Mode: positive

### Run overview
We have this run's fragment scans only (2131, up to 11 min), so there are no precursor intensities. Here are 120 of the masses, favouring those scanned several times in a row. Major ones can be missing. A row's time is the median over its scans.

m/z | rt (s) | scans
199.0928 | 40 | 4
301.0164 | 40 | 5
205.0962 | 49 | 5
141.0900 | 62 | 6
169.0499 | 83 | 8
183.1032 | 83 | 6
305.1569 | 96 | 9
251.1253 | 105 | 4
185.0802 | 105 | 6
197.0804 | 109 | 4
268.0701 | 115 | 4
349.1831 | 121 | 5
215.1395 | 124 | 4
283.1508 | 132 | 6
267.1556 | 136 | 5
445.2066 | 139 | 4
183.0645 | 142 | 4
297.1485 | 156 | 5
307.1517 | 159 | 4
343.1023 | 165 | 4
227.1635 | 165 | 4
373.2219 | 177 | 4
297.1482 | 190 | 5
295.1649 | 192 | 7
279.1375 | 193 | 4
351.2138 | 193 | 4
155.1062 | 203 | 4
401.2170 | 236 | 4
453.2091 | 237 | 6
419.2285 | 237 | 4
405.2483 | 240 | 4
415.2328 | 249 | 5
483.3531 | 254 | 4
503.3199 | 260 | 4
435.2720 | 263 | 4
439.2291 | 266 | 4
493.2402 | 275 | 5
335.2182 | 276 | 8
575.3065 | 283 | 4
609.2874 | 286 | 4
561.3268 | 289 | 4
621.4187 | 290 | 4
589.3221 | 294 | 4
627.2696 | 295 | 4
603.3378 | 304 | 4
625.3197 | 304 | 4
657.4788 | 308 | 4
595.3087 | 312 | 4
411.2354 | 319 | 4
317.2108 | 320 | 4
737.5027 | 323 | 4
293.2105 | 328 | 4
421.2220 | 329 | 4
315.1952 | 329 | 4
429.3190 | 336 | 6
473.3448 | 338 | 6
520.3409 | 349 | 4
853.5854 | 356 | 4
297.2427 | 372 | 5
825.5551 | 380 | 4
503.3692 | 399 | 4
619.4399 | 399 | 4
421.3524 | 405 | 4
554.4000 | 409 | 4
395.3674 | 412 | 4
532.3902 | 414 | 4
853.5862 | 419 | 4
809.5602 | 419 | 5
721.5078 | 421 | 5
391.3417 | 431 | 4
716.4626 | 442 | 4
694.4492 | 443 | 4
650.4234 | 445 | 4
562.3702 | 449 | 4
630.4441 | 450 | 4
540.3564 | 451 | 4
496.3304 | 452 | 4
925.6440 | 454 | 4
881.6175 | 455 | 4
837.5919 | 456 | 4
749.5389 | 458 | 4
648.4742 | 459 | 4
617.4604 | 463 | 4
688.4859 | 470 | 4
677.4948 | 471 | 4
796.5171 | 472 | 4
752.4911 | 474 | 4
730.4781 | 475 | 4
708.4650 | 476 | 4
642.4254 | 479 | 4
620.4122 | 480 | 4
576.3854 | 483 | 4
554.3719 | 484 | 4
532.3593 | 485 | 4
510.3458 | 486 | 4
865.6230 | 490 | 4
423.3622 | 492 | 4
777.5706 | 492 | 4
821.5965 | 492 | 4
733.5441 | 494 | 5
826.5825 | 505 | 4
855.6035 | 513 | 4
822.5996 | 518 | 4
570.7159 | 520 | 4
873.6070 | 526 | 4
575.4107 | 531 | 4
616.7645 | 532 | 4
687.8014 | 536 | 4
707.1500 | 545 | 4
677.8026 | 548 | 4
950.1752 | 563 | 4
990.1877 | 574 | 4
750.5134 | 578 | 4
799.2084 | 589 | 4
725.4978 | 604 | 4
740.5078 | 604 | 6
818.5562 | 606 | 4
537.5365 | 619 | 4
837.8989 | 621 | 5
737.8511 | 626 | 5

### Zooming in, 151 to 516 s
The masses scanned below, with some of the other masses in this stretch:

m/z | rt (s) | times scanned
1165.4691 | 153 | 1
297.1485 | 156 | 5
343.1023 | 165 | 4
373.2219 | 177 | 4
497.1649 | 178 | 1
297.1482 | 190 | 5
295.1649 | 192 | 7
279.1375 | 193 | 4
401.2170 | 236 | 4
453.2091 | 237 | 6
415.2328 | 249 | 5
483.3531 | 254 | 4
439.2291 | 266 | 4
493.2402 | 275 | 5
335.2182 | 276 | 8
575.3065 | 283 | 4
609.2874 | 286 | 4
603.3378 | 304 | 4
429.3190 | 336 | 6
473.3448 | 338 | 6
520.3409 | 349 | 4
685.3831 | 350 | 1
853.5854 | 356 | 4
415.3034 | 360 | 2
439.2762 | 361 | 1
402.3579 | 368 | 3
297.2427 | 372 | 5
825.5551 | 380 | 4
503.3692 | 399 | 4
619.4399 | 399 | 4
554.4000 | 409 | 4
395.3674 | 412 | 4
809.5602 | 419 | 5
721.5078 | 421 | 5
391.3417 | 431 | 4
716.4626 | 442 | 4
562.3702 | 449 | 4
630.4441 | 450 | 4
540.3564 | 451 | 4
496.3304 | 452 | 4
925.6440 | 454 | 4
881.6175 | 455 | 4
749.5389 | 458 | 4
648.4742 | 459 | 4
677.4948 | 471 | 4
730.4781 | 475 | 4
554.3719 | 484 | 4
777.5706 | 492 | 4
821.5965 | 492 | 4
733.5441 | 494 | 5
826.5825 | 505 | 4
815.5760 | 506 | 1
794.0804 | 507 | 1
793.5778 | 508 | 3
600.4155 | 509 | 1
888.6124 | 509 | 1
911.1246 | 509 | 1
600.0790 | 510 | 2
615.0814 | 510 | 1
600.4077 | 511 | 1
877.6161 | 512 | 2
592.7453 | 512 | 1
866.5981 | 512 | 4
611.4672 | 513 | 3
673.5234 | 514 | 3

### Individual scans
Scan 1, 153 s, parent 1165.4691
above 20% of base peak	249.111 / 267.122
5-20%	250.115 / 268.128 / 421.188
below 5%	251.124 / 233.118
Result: [2M+H]+ of C28H38O13; probably Lyoniresinol 9'-glucoside, COc1cc(C2c3c(cc(OC)c(O)c3OC)CC(CO)C2COC2OC(CO)C(O)C(O)C2O)cc(OC)c1O or a near isomer. Estimated probability 0.84. Likely class: Lignan glycosides. This ion alone may not settle the call.
Peaks:
- 267.122 = C14H19O5+
- 249.111 = C14H17O4+

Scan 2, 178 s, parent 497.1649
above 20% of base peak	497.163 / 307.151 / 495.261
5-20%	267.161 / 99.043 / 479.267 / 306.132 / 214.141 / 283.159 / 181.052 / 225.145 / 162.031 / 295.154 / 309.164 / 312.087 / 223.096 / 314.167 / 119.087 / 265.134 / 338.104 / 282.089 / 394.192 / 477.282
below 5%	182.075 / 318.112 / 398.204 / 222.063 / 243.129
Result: Ion formula probably C23H29O12+. This scan alone may not settle the call.

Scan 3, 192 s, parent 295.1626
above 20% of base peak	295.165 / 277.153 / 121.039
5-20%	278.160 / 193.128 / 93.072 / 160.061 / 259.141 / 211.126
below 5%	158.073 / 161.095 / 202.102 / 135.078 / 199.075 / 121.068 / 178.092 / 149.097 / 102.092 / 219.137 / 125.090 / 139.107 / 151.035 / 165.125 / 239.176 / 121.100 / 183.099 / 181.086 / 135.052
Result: Neutral losses: H2O to 277.153. Tentative formulas, best first: C13H24N2NaO4+ 0.09. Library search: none.

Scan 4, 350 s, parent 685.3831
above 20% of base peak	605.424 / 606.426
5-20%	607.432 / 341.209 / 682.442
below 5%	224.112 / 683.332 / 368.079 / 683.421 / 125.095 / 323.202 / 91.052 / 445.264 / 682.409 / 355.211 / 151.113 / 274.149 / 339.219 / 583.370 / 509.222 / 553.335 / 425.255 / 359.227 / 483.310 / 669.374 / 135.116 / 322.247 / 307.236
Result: Ion formula probably C30H62NaO13S+. This scan alone may not settle the call. Estimated probability 0.72.
Peaks:
- 605.424 = C30H62NaO10+ loss of SO3
Ranked candidates for C30H62O13S [M+Na]+:
- CCCCCCCCCCCCOCCOCCOCCOCCOCCOCCOCCOCCOCCOS(=O)(=O)O, p=0.30
- other, p=0.70

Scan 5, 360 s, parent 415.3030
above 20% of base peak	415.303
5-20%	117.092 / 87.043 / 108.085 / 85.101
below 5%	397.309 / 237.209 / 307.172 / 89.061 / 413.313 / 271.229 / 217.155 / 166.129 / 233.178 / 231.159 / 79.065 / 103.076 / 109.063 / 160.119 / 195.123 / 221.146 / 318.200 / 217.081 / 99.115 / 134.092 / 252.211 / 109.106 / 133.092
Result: Ion formula probably C21H44NaO6+. This ion alone may not settle the call.

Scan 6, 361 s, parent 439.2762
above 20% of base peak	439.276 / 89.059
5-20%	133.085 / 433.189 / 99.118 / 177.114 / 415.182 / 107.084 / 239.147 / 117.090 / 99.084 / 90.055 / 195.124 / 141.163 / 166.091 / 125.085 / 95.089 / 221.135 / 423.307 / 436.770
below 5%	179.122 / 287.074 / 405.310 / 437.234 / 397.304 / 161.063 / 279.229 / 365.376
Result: Small ions: 141.163 C10H21+, 90.055 C3H8NO2+, 89.059 C4H9O2+. No confident formula. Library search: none.

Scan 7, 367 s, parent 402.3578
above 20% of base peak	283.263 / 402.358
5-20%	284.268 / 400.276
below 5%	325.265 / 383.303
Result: [M]+ of C23H48NO4; a weak lead is 2-hexadecanoyloxyethyl-bis(2-hydroxyethyl)-methylazanium, CCCCCCCCCCCCCCCC(=O)OCC[N+](C)(CCO)CCO or something close to it. This scan alone may not settle the call. Estimated probability 0.62.
Peaks:
- 402.358 = precursor
- 283.263 = C18H35O2+

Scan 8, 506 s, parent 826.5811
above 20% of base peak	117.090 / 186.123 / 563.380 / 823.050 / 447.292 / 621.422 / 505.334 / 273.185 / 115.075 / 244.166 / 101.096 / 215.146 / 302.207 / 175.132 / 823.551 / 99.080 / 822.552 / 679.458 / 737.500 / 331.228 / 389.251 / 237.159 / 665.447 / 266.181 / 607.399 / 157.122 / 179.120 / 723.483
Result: Small ions: 157.122 C9H17O2+, 115.075 C6H11O2+, 101.096 C6H13O+, 99.080 C6H11O+. No confident formula. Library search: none.

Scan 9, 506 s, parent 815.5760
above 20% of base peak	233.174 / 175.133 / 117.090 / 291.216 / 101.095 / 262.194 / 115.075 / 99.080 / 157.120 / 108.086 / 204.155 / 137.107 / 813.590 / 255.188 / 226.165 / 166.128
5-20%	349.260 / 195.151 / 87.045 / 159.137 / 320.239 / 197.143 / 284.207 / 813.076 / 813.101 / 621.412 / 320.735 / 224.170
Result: Small ions: 137.107 C8H13N2+, 115.075 C6H11O2+. No confident formula. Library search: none.

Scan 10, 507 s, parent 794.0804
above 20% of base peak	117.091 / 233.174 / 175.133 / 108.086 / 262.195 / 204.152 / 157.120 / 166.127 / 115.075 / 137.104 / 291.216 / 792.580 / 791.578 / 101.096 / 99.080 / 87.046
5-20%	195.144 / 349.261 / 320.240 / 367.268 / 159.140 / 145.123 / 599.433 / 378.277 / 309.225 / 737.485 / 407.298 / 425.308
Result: Small ions: 117.091 C6H13O2+, 115.075 C6H11O2+, 101.096 C6H13O+, 99.080 C6H11O+. No confident formula. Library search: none.

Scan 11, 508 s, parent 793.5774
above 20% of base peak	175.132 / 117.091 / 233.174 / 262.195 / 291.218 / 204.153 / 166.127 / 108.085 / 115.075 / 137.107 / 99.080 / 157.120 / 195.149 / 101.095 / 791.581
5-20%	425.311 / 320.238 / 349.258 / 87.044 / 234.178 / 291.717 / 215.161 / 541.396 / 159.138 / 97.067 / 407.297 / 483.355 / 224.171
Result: Small ions: 159.138 C9H19O2+, 137.107 C8H13N2+, 117.091 C6H13O2+, 115.075 C6H11O2+, 87.044 C4H7O2+. No confident formula. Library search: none.

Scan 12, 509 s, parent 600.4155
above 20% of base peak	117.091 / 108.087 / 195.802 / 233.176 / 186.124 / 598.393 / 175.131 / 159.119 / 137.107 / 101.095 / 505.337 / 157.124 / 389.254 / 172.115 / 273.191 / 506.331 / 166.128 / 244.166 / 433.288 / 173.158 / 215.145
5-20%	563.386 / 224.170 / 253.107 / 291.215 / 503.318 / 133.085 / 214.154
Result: Small ions: 137.107 C8H13N2+, 117.091 C6H13O2+. No confident formula. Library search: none.

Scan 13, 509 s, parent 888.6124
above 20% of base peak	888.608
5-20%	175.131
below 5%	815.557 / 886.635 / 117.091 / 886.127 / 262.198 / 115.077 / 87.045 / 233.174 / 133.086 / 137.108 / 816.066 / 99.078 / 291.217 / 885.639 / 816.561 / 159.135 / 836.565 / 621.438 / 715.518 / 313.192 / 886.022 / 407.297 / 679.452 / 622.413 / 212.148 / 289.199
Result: Small ions: 133.086 C6H13O3+. No confident formula. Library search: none.

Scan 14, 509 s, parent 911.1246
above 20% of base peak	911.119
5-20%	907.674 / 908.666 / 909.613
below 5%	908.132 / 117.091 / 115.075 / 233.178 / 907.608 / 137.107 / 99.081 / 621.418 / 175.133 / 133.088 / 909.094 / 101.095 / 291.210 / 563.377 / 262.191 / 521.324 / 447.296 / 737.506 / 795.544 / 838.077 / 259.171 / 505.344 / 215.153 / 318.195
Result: Small ions: 137.107 C8H13N2+, 117.091 C6H13O2+. No confident formula. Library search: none.

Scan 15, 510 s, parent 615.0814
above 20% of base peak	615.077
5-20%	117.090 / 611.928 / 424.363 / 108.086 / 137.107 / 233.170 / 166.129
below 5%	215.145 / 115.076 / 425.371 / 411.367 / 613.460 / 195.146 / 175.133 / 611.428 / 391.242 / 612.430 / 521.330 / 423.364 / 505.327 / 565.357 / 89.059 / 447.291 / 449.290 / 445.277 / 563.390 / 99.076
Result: Small ions: 137.107 C8H13N2+, 115.076 C6H11O2+, 89.059 C4H9O2+. No confident formula. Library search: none.

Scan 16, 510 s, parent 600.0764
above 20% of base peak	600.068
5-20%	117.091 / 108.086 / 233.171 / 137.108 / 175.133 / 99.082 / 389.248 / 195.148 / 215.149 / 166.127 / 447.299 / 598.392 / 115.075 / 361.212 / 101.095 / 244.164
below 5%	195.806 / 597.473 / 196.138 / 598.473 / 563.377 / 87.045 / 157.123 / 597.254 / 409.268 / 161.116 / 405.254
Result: Small ions: 117.091 C6H13O2+, 115.075 C6H11O2+. No confident formula. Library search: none.

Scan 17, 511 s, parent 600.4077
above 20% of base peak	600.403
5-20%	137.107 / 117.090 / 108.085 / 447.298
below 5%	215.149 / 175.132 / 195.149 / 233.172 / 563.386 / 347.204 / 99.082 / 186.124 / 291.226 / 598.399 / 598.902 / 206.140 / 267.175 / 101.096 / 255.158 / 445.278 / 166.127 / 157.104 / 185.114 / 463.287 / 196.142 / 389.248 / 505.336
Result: Small ions: 137.107 C8H13N2+, 101.096 C6H13O+. No confident formula. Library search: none.

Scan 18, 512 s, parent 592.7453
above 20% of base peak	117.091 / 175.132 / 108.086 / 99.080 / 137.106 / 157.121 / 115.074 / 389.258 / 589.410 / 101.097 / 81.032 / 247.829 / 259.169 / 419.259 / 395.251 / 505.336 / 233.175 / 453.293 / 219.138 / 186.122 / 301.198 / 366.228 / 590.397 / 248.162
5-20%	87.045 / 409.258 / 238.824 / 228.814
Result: Small ions: 117.091 C6H13O2+, 99.080 C6H11O+. No confident formula. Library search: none.

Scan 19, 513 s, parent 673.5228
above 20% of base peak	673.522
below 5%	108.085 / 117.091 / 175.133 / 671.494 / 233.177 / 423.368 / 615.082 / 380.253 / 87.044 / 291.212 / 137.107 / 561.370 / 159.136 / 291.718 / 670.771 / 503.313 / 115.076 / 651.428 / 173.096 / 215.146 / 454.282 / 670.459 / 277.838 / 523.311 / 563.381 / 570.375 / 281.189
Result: Small ions: 137.107 C8H13N2+, 117.091 C6H13O2+, 115.076 C6H11O2+, 87.044 C4H7O2+. No confident formula. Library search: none.

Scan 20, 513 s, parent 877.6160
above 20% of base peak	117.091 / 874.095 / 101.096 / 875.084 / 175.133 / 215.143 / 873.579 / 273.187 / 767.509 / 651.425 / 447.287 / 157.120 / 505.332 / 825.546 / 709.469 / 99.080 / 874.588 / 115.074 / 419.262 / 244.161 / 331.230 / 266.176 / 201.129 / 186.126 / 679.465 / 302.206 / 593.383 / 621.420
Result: Small ions: 117.091 C6H13O2+, 101.096 C6H13O+. No confident formula. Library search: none.

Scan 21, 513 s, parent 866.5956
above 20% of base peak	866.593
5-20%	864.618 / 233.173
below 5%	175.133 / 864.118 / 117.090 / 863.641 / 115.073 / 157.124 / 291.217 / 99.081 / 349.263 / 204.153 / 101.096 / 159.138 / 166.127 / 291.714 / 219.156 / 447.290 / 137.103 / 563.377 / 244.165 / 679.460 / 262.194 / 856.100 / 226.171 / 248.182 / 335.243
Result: Small ions: 159.138 C9H19O2+, 101.096 C6H13O+. No confident formula. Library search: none.

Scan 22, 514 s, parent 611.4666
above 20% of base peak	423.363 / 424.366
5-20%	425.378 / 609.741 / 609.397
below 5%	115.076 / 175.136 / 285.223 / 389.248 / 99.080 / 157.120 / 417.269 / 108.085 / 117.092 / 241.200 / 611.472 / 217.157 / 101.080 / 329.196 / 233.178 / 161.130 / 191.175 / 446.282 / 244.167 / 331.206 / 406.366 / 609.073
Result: Ion formula probably C39H63O5+. This scan alone may not settle the call. Estimated probability 0.82.
Peaks:
- 611.472 = precursor
- 425.378 = C30H49O+
- 423.363 = C30H47O+
- 115.076 = C6H11O2+

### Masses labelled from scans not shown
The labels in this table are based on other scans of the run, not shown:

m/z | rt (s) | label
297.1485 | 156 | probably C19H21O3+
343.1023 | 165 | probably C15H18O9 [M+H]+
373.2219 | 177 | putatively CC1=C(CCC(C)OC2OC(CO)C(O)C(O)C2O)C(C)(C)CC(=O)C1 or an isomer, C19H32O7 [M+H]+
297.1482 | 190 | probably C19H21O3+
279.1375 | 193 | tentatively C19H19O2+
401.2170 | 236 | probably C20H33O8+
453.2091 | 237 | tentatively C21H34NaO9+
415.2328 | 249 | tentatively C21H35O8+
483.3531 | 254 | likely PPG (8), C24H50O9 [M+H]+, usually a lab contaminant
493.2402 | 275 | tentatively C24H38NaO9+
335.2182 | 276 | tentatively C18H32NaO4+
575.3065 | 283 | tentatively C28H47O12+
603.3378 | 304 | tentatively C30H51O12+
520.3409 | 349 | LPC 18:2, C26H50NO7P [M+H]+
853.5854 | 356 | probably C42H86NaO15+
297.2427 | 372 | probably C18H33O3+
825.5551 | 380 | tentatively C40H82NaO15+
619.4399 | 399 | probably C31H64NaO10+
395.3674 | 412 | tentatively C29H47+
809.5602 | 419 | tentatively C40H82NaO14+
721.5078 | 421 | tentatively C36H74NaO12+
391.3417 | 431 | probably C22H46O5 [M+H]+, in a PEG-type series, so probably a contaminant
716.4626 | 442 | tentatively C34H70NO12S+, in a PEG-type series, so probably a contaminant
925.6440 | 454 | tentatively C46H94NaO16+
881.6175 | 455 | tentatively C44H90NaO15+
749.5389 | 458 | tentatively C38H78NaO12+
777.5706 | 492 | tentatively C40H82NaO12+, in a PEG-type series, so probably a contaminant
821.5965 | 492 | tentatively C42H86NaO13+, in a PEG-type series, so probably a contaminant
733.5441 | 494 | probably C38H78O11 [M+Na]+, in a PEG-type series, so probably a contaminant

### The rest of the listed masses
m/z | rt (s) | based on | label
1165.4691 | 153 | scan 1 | likely Lyoniresinol 9'-glucoside or an isomer, C28H38O13 [2M+H]+
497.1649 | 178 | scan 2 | tentatively C23H29O12+
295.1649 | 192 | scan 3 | unknown
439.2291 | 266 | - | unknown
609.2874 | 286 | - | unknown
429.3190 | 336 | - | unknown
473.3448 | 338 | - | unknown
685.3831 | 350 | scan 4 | tentatively C30H62NaO13S+
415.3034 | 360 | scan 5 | tentatively C21H44NaO6+
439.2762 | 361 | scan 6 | unknown
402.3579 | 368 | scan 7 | tentatively 2-hexadecanoyloxyethyl-bis(2-hydroxyethyl)-methylazanium or an isomer, C23H48NO4 [M]+, usually a lab contaminant
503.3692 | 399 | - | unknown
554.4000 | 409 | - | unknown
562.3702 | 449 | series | probably an ethoxylated polymer, one of a series 44.026 Da apart in neutral mass
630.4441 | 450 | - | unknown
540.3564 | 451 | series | probably an ethoxylated polymer, one of a series 44.026 Da apart in neutral mass
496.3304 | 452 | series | probably an ethoxylated polymer, one of a series 44.026 Da apart in neutral mass
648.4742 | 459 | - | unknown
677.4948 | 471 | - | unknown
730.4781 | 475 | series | probably an ethoxylated polymer, one of a series 44.026 Da apart in neutral mass
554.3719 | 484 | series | probably an ethoxylated polymer, one of a series 44.026 Da apart in neutral mass
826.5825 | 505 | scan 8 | unknown
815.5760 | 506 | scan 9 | unknown
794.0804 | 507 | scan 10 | unknown
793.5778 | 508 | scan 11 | unknown
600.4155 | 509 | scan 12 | unknown
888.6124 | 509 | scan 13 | unknown
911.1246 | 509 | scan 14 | unknown
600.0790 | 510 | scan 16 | unknown
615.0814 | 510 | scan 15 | unknown
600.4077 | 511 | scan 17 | unknown
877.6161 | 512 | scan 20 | unknown
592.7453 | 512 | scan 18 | unknown
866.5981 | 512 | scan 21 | unknown
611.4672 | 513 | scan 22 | tentatively C39H63O5+
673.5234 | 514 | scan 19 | unknown